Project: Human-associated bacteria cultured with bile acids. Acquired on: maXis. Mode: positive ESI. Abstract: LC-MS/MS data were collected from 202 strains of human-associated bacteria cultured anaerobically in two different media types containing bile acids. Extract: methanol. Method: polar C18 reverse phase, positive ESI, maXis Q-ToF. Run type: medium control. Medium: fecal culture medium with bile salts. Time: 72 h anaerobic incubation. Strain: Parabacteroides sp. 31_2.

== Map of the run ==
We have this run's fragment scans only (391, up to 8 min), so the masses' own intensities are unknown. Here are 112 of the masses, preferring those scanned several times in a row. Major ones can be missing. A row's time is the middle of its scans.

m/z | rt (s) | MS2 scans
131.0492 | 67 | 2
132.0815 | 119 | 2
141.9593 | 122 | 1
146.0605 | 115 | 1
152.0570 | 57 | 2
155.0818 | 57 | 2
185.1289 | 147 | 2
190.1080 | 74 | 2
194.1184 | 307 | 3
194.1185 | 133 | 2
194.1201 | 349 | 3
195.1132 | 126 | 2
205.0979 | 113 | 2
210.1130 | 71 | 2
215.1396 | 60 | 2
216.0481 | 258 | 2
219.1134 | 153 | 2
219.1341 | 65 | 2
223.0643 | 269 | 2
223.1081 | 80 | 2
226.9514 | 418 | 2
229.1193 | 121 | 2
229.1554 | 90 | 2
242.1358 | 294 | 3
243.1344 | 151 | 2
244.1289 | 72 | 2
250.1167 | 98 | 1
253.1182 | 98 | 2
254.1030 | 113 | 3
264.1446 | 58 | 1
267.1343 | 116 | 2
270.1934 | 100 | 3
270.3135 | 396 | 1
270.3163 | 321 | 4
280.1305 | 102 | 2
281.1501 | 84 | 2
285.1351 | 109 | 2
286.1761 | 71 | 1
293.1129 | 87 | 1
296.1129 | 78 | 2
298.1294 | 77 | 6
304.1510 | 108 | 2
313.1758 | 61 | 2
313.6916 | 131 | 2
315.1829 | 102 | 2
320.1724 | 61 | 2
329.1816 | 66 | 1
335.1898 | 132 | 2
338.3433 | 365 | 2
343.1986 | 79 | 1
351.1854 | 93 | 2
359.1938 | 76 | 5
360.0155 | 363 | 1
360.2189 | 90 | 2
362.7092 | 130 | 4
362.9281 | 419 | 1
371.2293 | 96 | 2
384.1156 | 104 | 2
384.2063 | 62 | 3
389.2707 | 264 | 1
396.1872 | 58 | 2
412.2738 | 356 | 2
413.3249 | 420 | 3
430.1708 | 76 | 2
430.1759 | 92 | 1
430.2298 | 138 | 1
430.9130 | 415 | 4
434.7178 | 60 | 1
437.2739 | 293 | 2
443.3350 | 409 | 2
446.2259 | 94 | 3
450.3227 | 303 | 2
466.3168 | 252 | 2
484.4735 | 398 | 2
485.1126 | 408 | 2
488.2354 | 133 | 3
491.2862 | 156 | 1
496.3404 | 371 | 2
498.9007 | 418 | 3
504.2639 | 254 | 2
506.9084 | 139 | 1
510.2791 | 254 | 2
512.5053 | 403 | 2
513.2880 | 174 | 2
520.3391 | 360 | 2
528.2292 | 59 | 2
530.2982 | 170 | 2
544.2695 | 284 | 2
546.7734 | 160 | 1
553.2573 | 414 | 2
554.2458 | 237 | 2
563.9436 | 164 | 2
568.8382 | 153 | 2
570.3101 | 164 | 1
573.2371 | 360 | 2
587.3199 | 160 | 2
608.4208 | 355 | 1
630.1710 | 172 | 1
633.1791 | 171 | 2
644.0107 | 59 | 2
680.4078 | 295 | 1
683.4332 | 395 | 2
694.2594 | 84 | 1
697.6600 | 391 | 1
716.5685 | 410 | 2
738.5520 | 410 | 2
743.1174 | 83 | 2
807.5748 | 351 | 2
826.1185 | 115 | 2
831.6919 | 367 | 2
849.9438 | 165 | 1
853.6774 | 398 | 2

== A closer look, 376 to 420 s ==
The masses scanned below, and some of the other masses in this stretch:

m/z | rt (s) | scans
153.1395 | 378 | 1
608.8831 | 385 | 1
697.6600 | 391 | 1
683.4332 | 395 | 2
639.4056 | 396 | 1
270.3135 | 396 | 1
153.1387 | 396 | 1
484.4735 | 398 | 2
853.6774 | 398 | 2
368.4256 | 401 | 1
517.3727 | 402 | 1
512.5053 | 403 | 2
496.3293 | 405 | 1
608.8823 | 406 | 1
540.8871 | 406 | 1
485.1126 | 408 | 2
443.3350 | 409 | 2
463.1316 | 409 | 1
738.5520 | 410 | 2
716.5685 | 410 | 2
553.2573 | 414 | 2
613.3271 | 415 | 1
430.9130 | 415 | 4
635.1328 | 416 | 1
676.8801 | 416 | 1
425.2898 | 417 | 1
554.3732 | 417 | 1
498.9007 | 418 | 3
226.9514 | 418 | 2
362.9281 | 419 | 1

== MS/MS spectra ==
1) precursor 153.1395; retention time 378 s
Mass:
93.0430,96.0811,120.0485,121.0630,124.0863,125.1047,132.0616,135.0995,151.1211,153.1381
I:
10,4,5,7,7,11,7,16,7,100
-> Composition C9H17N2+; not identified further. A better scan would help confirm this.

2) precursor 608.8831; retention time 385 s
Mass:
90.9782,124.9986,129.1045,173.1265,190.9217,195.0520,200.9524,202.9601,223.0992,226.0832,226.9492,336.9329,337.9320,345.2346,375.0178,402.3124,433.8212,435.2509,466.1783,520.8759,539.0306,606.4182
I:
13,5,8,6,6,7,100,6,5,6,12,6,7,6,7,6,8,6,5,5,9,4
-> Reads as inorganic or metal-containing ion. A better scan would help confirm this. Estimated probability 0.78.

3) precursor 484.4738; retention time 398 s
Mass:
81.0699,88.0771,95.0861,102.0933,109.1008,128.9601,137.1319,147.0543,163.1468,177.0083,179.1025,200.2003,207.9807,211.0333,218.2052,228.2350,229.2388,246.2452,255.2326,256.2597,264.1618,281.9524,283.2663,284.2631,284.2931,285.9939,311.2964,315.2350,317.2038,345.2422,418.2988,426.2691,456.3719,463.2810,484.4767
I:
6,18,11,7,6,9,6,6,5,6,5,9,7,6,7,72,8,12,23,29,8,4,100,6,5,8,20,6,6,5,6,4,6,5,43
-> Composition C30H62NO3+; not identified further. A better scan would help confirm this. Some main peaks are unassigned, so the spectrum may be mixed.

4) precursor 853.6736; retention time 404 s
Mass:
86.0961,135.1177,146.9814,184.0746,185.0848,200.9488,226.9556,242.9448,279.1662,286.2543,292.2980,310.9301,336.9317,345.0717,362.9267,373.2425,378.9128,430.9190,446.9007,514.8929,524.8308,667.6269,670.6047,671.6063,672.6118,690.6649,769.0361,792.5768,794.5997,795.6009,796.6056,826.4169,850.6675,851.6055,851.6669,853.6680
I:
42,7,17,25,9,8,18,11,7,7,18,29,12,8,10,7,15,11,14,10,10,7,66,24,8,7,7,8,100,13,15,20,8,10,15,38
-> Probably SM 42:1;O3, C47H95N2O7P, as [M+Na]+. A better scan would help confirm this. Estimated probability 0.71.
Annotated peaks:
86.0961 = C5H12N+
135.1177 = C10H15+
146.9814 = C2H5NaO4P+
279.1662 = C13H24N2NaO3+
286.2543 = C20H32N+
292.2980 = C18H39NNa+
794.5997 = C44H86NNaO7P+
853.6680 = precursor

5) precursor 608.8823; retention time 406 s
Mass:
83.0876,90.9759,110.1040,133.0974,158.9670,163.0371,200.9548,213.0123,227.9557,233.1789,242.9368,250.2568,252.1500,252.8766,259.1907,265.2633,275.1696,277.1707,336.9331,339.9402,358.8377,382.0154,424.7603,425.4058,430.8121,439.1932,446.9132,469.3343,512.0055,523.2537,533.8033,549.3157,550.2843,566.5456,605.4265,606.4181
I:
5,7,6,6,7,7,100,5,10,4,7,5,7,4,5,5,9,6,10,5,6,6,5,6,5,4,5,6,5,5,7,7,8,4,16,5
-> Reads as inorganic or metal-containing ion. A better scan would help confirm this. Estimated probability 0.78.

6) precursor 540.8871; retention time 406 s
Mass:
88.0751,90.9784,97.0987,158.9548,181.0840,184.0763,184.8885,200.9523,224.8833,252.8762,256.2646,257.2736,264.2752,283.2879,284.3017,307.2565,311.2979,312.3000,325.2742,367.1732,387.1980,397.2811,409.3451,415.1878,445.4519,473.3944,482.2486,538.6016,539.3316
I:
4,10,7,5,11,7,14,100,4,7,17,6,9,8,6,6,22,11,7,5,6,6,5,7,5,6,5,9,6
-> Reads as inorganic or metal-containing ion. A better scan would help confirm this. Estimated probability 0.57.

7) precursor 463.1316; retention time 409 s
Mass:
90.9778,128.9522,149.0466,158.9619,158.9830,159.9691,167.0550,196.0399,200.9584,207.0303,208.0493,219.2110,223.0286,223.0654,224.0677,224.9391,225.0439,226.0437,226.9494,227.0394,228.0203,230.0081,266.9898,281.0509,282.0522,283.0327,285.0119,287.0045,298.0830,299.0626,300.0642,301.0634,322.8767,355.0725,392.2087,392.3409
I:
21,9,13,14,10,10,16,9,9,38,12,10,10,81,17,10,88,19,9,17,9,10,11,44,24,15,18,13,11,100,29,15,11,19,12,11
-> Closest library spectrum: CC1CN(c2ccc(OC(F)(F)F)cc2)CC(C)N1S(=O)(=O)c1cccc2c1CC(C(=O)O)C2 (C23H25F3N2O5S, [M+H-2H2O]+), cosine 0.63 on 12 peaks; too weak to name it. No confident formula.

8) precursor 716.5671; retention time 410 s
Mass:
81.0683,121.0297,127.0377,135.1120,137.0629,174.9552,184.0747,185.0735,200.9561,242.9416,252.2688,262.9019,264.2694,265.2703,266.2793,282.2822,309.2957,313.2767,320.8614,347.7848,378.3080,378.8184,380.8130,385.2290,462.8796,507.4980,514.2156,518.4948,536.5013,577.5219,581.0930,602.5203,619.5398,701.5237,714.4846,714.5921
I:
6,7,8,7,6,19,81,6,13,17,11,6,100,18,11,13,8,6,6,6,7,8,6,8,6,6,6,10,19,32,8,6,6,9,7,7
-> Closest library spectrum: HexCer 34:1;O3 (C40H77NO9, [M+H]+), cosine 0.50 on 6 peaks; too weak to name it. No confident formula. Losses from the precursor: C6H12O6 to 536.5013. Fragments with one fitting formula: 135.1120 C5H15N2O2+.

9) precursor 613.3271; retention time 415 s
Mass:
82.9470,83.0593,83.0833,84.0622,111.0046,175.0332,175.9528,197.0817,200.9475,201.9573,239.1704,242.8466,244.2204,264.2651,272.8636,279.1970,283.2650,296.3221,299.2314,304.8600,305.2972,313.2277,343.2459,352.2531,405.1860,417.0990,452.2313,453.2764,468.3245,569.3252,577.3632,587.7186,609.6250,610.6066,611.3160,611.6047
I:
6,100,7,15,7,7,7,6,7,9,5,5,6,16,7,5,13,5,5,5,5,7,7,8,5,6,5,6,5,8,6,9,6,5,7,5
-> Ion formula probably C34H37N12+. A better scan would help confirm this.

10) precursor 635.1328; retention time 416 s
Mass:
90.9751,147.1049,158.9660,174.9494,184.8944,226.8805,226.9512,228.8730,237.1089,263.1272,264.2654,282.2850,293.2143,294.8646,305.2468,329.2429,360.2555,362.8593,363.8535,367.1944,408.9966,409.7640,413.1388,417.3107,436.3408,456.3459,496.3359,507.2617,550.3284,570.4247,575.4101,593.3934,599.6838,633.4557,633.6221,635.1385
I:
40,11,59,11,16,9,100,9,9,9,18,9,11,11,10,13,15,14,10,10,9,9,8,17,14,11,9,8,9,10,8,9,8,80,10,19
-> Reads as inorganic or metal-containing ion. A better scan would help confirm this. Estimated probability 0.52.

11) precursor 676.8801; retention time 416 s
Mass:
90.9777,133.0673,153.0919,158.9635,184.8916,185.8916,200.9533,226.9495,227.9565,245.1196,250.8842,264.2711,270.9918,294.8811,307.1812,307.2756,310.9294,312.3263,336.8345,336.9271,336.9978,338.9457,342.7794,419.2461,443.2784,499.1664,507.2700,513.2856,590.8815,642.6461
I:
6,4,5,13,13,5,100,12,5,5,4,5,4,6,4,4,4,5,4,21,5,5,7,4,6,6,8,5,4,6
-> Reads as inorganic or metal-containing ion. Estimated probability 0.65.

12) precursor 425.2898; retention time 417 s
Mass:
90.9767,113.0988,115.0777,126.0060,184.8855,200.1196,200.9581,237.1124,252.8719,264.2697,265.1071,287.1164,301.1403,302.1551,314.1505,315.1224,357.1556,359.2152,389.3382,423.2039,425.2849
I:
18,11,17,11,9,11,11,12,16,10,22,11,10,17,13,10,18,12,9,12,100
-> Ion formula probably C22H42NaO6+. A better scan would help confirm this. Some main peaks are unassigned, so the spectrum may be mixed.

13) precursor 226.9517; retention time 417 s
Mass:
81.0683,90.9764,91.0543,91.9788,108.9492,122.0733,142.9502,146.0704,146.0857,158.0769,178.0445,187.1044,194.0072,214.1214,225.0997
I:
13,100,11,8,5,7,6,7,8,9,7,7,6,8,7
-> Reads as salt cluster ion. A better scan would help confirm this. Estimated probability 0.95.

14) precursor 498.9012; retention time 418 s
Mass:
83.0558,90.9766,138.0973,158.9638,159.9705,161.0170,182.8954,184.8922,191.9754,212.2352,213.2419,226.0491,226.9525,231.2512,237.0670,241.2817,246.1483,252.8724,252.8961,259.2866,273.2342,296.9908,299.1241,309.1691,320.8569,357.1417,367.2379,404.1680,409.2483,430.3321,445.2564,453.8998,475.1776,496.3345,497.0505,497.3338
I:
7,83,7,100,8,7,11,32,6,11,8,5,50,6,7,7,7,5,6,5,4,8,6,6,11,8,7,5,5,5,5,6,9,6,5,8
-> Reads as salt cluster ion. A better scan would help confirm this. Estimated probability 0.75.

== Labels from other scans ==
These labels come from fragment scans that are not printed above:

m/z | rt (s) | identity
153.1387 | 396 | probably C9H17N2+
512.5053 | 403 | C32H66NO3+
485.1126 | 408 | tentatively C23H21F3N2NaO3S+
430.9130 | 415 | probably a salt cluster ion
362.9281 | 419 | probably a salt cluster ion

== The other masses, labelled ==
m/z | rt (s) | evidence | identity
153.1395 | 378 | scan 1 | probably C9H17N2+
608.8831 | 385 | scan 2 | probably an inorganic or metal-containing ion
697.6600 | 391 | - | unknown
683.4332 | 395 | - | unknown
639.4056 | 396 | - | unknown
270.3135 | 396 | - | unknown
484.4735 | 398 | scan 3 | probably C30H62NO3+ (the spectrum may be mixed)
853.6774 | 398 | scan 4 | likely SM 42:1;O3, C47H95N2O7P [M+Na]+
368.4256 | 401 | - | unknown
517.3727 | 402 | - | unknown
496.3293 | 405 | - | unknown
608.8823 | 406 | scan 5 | probably an inorganic or metal-containing ion
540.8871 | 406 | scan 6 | probably an inorganic or metal-containing ion
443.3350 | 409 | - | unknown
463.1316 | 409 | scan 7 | unknown
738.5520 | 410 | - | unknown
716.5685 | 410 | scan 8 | unknown
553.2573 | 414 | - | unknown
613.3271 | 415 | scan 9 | tentatively C34H37N12+
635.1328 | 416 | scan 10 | probably an inorganic or metal-containing ion
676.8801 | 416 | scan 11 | probably an inorganic or metal-containing ion
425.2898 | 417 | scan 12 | tentatively C22H42NaO6+ (the spectrum may be mixed)
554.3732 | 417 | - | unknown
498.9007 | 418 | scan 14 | probably a salt cluster ion
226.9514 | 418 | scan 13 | probably a salt cluster ion